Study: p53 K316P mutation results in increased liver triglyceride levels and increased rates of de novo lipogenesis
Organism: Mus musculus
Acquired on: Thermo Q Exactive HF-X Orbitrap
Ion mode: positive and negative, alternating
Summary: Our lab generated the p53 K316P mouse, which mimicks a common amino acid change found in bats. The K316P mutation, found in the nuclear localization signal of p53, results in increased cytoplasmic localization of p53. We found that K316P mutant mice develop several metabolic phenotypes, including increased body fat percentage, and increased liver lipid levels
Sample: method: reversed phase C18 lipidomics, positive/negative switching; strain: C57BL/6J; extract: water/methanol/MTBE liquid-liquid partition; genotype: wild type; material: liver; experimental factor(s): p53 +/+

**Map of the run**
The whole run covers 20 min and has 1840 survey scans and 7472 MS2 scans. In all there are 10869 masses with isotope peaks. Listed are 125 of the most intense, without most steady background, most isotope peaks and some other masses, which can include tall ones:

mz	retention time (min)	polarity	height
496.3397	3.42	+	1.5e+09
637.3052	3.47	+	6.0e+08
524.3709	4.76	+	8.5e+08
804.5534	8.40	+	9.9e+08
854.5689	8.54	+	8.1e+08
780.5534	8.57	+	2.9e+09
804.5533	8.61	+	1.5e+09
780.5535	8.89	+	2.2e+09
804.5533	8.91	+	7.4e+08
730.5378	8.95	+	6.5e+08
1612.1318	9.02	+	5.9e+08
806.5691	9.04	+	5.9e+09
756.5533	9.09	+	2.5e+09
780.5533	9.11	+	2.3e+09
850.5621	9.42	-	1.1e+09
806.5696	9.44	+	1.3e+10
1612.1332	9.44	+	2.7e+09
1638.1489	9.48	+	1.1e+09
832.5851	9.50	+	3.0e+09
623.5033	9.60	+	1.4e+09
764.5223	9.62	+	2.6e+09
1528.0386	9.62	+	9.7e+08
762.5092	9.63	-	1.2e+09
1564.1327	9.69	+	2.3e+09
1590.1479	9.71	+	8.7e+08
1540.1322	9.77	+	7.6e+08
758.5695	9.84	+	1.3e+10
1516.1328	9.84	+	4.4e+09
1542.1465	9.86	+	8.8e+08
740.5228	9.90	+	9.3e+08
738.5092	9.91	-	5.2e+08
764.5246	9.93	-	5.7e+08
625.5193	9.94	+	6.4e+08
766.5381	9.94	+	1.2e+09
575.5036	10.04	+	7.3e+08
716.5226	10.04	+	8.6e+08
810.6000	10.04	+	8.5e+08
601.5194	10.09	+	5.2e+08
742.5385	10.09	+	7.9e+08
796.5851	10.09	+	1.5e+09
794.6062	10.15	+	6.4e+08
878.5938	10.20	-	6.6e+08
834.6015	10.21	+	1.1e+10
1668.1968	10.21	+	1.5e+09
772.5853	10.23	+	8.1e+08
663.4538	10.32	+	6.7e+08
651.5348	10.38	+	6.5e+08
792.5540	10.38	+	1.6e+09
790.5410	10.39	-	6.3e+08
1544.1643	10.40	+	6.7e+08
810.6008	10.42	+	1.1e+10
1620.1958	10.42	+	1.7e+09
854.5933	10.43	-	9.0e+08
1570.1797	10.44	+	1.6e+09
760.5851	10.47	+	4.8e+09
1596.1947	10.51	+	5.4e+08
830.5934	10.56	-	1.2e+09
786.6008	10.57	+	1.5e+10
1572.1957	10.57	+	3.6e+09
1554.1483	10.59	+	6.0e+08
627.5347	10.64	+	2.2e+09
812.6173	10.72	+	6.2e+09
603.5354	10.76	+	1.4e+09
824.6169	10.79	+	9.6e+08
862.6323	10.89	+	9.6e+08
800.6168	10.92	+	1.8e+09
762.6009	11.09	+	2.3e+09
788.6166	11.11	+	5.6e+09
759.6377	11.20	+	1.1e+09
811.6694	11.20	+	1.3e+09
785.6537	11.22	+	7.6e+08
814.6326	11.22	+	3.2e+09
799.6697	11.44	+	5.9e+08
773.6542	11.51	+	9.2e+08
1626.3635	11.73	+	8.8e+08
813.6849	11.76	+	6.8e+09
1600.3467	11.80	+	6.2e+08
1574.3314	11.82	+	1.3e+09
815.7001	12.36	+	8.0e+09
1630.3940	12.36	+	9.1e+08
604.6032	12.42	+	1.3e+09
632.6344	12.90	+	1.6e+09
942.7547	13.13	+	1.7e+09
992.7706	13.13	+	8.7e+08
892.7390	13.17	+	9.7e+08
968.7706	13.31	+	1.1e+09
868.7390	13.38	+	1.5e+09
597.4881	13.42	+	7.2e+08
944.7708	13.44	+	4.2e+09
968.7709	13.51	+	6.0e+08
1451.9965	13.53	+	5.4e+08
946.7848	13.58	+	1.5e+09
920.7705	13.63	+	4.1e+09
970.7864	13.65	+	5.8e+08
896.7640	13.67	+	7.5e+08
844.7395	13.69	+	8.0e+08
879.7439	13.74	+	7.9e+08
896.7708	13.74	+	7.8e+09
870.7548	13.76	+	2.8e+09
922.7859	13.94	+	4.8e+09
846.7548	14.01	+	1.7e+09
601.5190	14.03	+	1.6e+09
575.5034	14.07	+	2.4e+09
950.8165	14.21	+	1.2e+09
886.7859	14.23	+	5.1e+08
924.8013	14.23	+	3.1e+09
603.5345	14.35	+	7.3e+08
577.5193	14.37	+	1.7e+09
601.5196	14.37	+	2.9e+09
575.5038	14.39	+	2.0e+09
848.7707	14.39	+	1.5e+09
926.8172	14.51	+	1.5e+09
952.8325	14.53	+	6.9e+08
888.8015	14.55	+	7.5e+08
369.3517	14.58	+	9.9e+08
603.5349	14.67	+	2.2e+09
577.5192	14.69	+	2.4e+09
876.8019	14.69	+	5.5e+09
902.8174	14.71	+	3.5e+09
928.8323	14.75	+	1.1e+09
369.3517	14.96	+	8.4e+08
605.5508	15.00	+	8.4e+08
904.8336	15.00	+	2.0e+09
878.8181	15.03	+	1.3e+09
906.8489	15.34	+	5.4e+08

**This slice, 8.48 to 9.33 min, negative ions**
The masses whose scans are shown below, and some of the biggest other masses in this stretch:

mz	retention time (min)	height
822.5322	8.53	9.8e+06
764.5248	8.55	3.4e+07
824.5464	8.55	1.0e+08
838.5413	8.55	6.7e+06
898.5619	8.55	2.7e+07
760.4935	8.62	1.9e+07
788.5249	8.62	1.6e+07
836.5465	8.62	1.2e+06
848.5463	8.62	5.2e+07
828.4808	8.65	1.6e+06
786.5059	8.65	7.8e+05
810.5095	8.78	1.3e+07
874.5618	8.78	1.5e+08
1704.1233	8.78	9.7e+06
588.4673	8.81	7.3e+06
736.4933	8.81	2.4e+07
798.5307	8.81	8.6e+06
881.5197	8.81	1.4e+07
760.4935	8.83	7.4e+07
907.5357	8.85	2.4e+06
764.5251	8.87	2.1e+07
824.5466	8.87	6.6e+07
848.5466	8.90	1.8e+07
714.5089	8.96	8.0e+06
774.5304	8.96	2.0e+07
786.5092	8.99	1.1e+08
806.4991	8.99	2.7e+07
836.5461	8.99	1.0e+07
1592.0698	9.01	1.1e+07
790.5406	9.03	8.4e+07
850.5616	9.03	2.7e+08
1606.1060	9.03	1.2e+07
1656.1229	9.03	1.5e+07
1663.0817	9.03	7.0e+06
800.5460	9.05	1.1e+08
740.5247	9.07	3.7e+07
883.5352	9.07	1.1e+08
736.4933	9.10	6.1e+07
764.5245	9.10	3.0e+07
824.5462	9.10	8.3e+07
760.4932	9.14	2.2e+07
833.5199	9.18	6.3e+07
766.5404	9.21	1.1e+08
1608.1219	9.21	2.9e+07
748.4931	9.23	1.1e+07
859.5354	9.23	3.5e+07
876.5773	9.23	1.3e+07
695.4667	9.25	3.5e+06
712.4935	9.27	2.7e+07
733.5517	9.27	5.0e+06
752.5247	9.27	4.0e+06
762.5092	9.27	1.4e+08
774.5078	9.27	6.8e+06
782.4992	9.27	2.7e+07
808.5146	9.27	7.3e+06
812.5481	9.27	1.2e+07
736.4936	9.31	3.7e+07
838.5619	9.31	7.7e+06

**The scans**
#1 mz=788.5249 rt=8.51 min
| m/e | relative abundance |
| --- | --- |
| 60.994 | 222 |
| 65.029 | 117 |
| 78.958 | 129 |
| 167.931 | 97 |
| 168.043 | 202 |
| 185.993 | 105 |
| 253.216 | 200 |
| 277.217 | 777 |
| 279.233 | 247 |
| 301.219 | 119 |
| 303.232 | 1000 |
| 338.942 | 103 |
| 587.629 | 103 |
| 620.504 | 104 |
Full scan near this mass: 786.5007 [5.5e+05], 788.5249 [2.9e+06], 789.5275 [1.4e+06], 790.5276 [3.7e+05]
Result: Ion formula probably C45H75NO8P-. Another ion of the same compound would help confirm this.

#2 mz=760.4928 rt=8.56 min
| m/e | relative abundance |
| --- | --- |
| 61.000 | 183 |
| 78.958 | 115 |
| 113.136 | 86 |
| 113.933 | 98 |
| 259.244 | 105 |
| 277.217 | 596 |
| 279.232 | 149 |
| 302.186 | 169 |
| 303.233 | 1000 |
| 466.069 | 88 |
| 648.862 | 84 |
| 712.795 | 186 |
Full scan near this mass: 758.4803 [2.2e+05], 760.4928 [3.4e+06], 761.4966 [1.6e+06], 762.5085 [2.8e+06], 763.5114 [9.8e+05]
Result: Ion formula probably C43H71NO8P-. A better scan would help confirm this.

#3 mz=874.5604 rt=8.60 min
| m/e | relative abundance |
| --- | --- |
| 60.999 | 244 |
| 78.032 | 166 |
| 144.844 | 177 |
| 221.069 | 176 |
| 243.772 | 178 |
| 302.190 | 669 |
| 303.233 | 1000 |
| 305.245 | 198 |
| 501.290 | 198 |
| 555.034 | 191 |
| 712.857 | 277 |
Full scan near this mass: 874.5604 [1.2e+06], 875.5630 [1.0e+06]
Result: Ion formula probably C49H81NO10P-.

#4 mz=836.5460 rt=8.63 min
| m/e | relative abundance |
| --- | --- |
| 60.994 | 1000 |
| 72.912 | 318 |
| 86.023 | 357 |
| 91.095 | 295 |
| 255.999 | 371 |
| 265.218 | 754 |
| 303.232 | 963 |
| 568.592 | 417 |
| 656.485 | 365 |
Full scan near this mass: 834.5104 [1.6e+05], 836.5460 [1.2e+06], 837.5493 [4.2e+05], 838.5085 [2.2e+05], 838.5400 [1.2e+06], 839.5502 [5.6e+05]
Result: Ion formula probably C46H79NO10P-.
Peaks: m/z 656.485 C40H67NO4P-; m/z 265.218 C17H29O2-; m/z 60.994 CHO3-

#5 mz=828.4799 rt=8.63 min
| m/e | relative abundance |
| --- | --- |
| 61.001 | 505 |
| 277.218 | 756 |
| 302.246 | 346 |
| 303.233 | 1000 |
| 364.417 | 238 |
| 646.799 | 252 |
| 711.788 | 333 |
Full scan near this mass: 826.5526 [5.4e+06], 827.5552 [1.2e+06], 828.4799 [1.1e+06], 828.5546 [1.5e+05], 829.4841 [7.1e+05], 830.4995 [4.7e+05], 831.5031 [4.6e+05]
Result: Tentatively the lipid PE 38:7 (C43H72NO8P, [M-H+HCOONa]-). Another ion of the same compound would help confirm this.
Peaks: m/z 303.233 C20H31O2-; m/z 277.218 C18H29O2-

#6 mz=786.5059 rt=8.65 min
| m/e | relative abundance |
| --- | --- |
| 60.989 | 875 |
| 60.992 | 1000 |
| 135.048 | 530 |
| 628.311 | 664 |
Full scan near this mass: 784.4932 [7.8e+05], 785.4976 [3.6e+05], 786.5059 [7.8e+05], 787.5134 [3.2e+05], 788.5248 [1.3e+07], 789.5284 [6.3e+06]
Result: Ion formula probably C45H73NO8P-. A better scan would help confirm this.

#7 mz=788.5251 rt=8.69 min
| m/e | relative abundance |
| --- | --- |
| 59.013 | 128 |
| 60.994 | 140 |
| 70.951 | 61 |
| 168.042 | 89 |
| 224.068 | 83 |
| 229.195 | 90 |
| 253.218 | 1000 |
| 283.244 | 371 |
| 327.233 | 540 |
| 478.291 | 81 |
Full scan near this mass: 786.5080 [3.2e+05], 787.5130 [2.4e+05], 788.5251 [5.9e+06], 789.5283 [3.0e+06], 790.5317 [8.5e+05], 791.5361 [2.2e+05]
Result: C45H75NO8P-; most likely C45H76NO8P as [M-H]-. No structure assigned. Likely class: Glycerophospholipids.
Possible structures for C45H76NO8P [M-H]- (probability): CCC=CCC=CCC=CCC=CCC=CCC=CCCC(=O)OC(COC(=O)CCCCCCCC=CCCCCCC)COP(=O)(O)OCCN(C)C (0.25); CCC=CCC=CCC=CCC=CCC=CCC=CCCC(=O)OCC(COP(=O)(O)OCCN(C)C)OC(=O)CCCCCCCC=CCCCCCC (0.20); other (0.55)
Peaks: m/z 327.233 C22H31O2-; m/z 283.244 C21H31-; m/z 253.218 C16H29O2-; m/z 60.994 CHO3-

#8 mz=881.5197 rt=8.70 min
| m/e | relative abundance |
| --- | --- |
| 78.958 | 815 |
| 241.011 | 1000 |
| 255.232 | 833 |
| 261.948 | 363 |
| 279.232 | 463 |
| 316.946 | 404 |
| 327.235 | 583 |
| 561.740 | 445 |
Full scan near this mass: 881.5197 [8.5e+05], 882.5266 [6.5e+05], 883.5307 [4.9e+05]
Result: Ion formula C47H78O13P-; adduct and structure open.

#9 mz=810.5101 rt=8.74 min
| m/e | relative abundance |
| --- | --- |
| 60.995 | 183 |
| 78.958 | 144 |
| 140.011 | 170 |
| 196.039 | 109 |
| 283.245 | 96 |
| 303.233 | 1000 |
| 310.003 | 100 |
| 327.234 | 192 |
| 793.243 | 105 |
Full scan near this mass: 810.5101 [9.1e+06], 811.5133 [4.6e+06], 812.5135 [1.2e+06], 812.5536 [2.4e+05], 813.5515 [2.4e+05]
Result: [M-H]- of PE 20:4_22:6, C47H74NO8P (rule-based lipid annotation).
Peaks: m/z 327.234 C22H31O2-; m/z 303.233 C20H31O2-; m/z 283.245 C21H31-; m/z 196.039 C5H11NO5P-

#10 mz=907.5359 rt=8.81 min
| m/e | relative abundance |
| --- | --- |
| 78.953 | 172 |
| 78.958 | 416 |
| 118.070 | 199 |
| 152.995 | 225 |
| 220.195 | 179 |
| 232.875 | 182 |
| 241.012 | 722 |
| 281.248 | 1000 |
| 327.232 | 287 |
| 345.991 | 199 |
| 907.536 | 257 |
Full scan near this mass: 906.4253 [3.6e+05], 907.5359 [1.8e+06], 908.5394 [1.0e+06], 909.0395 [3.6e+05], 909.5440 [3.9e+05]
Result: phosphatidylinositol; PI 18:1_22:6; C49H81O13P; [M-H]-.
Peaks: m/z 907.536 C49H80O13P- precursor; m/z 327.232 C15H36O5P-; m/z 241.012 C6H10O8P-

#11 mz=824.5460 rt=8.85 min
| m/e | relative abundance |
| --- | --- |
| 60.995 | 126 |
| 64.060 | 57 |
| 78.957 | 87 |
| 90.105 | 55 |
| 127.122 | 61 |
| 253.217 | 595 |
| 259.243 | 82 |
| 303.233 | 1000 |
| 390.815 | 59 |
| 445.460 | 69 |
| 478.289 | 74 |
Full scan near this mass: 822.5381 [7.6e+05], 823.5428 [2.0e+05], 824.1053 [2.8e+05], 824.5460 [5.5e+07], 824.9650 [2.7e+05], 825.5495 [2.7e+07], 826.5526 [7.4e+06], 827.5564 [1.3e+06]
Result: Ion formula C45H79NO10P-; adduct and structure open.

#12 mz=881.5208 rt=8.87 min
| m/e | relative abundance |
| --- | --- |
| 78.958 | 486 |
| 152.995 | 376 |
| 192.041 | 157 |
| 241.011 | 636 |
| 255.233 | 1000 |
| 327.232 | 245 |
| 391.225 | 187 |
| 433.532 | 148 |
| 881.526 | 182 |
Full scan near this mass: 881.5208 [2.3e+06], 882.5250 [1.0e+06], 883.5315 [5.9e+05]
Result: phosphatidylinositol; PI 16:0_22:6; C47H79O13P; [M-H]-.
Peaks: m/z 881.526 C47H78O13P- precursor; m/z 391.225 C19H36O6P-; m/z 327.232 C15H36O5P-; m/z 255.233 C16H31O2-

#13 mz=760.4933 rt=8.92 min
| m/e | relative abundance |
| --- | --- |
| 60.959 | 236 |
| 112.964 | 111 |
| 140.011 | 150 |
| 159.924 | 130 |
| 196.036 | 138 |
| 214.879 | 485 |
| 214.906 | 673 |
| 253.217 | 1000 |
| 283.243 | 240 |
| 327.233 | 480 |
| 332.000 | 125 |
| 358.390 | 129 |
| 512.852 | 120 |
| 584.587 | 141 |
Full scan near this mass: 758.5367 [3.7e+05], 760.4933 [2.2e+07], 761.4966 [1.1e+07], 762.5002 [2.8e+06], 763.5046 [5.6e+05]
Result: The fragments point to phosphatidylethanolamine: PE 16:1_22:6, C43H72NO8P, [M-H]-.
Peaks: m/z 327.233 C15H36O5P-; m/z 283.243 C21H31-; m/z 253.217 C16H29O2-

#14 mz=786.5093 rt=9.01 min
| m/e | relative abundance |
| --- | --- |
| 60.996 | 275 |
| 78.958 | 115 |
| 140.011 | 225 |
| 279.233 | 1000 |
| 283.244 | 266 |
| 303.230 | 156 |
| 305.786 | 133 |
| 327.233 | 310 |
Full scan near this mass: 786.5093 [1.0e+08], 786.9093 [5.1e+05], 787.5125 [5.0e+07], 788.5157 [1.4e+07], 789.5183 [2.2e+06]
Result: The fragments point to phosphatidylethanolamine: PE 18:2_22:6, C45H74NO8P, [M-H]-.
Peaks: m/z 283.244 C21H31-; m/z 279.233 C18H31O2-

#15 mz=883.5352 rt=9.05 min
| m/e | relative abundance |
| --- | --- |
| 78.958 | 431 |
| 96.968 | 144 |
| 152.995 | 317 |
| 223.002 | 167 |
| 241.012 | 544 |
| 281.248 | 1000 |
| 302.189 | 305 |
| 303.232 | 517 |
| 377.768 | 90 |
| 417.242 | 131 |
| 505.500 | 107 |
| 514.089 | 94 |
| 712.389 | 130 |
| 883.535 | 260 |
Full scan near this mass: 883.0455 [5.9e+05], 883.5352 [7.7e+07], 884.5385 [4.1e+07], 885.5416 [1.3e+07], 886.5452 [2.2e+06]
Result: Ion formula C47H80O13P-; adduct and structure open. A better scan would help confirm this.

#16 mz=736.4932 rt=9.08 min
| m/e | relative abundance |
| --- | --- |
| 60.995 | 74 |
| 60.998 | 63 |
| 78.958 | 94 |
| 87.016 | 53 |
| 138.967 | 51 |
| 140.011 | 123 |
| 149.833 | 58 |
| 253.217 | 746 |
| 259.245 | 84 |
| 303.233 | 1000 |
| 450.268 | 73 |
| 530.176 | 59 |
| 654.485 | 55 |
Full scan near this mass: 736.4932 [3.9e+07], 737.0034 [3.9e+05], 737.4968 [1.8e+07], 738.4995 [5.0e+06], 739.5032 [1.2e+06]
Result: [M-H]- of PE 16:1_20:4, C41H72NO8P (rule-based lipid annotation).
Peaks: m/z 253.217 C16H29O2-; m/z 140.011 C6H4O4-•

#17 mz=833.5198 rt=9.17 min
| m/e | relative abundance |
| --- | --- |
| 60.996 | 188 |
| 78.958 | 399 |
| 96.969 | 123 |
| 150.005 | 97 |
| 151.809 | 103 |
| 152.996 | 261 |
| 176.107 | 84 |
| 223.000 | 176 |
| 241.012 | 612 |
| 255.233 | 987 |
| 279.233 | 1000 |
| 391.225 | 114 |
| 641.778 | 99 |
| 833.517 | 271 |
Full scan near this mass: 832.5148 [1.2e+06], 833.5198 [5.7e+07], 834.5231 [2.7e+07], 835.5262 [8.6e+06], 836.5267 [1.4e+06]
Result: The fragments point to phosphatidylinositol: PI 16:0_18:2, C43H79O13P, [M-H]-. Chain lengths come from the fragments; sn-positions and double-bond positions are open.
Peaks: m/z 833.517 C43H78O13P- precursor; m/z 279.233 C18H31O2-; m/z 255.233 C16H31O2-; m/z 152.996 C3H6O5P-; m/z 96.969 H2O4P-

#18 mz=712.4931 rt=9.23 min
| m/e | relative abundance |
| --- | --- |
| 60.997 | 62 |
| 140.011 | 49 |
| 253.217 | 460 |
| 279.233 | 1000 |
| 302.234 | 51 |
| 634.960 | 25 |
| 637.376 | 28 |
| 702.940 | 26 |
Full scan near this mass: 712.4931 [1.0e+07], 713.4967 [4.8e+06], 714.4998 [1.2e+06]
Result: phosphatidylethanolamine; PE 16:1_18:2; C39H72NO8P; [M-H]-. Chain lengths come from the fragments; sn-positions and double-bond positions are open.
Peaks: m/z 302.234 C16H32NO4-; m/z 279.233 C18H31O2-; m/z 253.217 C16H29O2-

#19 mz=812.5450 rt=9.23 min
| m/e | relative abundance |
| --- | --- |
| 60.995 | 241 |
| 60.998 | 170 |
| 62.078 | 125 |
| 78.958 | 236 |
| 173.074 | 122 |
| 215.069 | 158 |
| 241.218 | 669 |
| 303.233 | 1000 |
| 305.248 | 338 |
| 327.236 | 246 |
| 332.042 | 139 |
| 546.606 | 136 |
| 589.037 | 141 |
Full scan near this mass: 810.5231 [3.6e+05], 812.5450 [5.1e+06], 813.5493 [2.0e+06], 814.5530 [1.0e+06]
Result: Ion formula C44H79NO10P-; adduct and structure open. Likely class: Glycerophospholipids.
Peaks: m/z 303.233 C20H31O2-; m/z 241.218 C15H29O2-; m/z 215.069 C6H16O6P-

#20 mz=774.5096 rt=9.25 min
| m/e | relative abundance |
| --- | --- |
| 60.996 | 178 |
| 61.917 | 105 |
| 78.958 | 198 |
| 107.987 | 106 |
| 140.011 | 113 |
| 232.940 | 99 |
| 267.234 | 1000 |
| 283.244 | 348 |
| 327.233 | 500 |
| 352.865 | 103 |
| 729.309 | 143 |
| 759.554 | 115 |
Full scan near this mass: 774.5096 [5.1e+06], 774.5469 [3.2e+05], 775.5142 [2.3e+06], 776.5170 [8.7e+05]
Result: Appears at about the same time as scan 19, and together they fit one molecule, C42H76NO8P, as [M+CH3COO]- there and [M+Na-2H]- here. Going by this scan only: The fragments point to phosphatidylethanolamine: PE 17:1_22:6, C44H74NO8P, [M-H]-.
Peaks: m/z 327.233 C22H31O2-; m/z 283.244 C21H31-; m/z 267.234 C17H31O2-

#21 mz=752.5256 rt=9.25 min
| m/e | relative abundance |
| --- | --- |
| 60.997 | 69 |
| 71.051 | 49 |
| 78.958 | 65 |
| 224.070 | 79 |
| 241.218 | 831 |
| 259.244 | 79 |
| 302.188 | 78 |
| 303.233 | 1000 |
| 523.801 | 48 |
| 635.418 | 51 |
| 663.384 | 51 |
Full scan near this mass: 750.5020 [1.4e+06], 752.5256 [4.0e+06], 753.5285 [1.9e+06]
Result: Appears at about the same time as scan 19, and together they fit one molecule, C42H76NO8P, as [M+CH3COO]- there and [M-H]- here. The ion is then C42H75NO8P-.
Possible structures for C42H76NO8P [M-H]- (probability): CCCCCC=CCC=CCC=CCC=CCCCC(=O)OC(COC(=O)CCCCCCCCCCCCCC)COP(=O)(O)OCCN(C)C (0.14); CCC=CCC=CCC=CCC=CCCCCCCC(=O)OCC(COP(=O)(O)OCCN(C)C)OC(=O)CCCCCCCCCCCCCC (0.14); other (0.72)
Peaks: m/z 303.233 C20H31O2-; m/z 259.244 C19H31-; m/z 241.218 C15H29O2-; m/z 224.070 C7H15NO5P-; m/z 71.051 C4H7O-

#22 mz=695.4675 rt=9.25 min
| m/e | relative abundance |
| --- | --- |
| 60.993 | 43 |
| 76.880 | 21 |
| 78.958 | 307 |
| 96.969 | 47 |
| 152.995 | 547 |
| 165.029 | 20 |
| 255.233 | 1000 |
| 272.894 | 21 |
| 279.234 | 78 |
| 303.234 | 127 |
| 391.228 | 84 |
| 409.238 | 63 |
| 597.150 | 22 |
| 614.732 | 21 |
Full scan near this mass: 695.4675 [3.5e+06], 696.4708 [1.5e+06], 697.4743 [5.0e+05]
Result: phosphatidic acid; PA 36:4; C39H69O8P; [M-H]-. Sum composition; the individual chains are not resolved.
Peaks: m/z 409.238 C19H38O7P-; m/z 391.228 C19H36O6P-; m/z 303.234 C20H31O2-; m/z 279.234 C18H31O2-; m/z 255.233 C16H31O2-; m/z 60.993 CHO3-

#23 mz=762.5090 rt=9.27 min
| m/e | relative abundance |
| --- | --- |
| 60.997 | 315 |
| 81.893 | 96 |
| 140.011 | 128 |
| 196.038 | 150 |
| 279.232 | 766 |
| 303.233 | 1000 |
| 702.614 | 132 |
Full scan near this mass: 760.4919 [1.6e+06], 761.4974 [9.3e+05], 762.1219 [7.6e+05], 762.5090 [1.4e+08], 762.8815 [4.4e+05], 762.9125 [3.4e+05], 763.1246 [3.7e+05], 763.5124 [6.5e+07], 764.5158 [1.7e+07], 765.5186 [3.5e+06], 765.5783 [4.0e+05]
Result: The fragments point to phosphatidylethanolamine: PE 18:2_20:4, C43H74NO8P, [M-H]-.
Peaks: m/z 303.233 C20H31O2-; m/z 196.038 C9H8O5-•; m/z 140.011 C6H4O4-•

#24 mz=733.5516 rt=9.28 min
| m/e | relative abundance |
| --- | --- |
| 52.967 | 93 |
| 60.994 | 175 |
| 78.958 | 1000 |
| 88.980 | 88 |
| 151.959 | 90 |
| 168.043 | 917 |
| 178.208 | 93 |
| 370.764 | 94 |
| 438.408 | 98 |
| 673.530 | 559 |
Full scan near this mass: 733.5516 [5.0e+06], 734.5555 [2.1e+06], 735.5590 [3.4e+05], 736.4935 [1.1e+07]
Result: Lipid: SM 33:1;O2 (C38H77N2O6P, [M+HCOO]-).
Peaks: m/z 673.530 C37H74N2O6P- loss of C2H4O2; m/z 168.043 C8H8O4-•; m/z 60.994 CHO3-

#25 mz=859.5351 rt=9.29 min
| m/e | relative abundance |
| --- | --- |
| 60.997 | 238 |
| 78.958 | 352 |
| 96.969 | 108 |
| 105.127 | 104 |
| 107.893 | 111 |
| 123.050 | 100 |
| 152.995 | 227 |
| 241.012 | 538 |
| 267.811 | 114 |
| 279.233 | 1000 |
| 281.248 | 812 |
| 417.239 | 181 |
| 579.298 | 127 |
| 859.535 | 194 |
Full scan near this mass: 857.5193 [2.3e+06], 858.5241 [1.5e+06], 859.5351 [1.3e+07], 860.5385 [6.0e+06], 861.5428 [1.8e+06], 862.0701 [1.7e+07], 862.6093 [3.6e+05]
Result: PI 18:1_18:2, C45H81O13P, [M-H]-; phosphatidylinositol by its class-specific fragments.
Peaks: m/z 859.535 C45H80O13P- precursor; m/z 579.298 C27H48O11P-; m/z 279.233 C18H31O2-; m/z 96.969 H2O4P-

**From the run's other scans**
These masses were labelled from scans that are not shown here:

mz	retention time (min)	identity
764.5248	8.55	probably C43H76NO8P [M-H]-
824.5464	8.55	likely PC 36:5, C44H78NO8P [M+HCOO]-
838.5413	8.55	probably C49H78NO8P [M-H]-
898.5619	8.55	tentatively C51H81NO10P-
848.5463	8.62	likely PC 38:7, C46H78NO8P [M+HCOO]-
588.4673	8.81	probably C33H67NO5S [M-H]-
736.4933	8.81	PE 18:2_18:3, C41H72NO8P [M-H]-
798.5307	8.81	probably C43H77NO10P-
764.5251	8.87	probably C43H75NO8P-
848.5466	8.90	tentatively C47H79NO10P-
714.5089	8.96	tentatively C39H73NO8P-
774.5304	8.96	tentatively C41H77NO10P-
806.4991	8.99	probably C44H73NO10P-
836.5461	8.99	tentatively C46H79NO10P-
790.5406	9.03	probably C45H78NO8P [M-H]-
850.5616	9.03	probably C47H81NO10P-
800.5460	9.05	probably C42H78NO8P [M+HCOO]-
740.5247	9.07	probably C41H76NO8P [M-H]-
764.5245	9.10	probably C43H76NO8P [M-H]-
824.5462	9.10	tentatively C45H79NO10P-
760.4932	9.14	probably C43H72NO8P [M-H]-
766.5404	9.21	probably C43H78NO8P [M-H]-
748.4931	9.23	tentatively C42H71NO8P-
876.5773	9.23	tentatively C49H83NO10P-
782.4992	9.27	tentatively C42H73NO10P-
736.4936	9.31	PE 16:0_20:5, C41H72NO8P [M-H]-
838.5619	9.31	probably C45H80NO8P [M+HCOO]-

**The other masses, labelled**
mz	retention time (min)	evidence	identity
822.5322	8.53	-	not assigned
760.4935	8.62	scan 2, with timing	probably [M-H]- of the molecule that gives 828.4808 (tentatively PE 38:7)
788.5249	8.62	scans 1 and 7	probably C45H76NO8P [M-H]-
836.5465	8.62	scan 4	tentatively C46H79NO10P-
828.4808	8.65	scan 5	tentatively PE 38:7, C43H72NO8P [M-H+HCOONa]-
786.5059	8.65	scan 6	tentatively C45H73NO8P-
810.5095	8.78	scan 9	PE 20:4_22:6, C47H74NO8P [M-H]-
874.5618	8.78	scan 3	tentatively C49H81NO10P-
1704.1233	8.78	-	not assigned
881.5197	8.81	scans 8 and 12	PI 16:0_22:6, C47H79O13P [M-H]-
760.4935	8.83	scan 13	PE 16:1_22:6, C43H72NO8P [M-H]-
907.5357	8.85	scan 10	PI 18:1_22:6, C49H81O13P [M-H]-
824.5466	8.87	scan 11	probably C45H79NO10P-
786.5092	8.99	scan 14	PE 18:2_22:6, C45H74NO8P [M-H]-
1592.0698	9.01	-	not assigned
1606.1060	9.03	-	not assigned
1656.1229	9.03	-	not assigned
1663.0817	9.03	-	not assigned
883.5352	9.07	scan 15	probably C47H80O13P-
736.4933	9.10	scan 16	PE 16:1_20:4, C41H72NO8P [M-H]-
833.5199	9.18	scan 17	PI 16:0_18:2, C43H79O13P [M-H]-
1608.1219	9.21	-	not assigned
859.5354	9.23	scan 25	PI 18:1_18:2, C45H81O13P [M-H]-
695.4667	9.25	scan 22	PA 36:4, C39H69O8P [M-H]-
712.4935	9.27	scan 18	PE 16:1_18:2, C39H72NO8P [M-H]-
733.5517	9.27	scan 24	SM 33:1;O2, C38H77N2O6P [M+HCOO]-
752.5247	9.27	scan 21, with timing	probably [M-H]- of the molecule that gives 812.5481 (C42H76NO8P)
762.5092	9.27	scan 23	PE 18:2_20:4, C43H74NO8P [M-H]-
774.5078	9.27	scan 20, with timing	PE 17:1_22:6, C44H74NO8P [M-H]-, though it may just be [M+Na-2H]- of the molecule that gives 752.5247 (C42H76NO8P)
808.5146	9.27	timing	probably [M+HCOO]- of the molecule that gives 762.5092 (PE 18:2_20:4)
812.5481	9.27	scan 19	C44H79NO10P-, which with 752.5247 fits [M+CH3COO]- of C42H76NO8P

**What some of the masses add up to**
- At 8.65 min, 2 masses probably come from one molecule, tentatively PE 38:7 (C43H72NO8P): 828.4808 [M-H+HCOONa]- and 760.4935 [M-H]-.
- At 9.27 min, 2 masses probably come from one molecule, PE 18:2_20:4 (C43H74NO8P): 762.5092 [M-H]- and 808.5146 [M+HCOO]-.
- At 9.27 min, 2 masses probably come from one molecule, C42H76NO8P: 812.5481 [M+CH3COO]- and 752.5247 [M-H]-.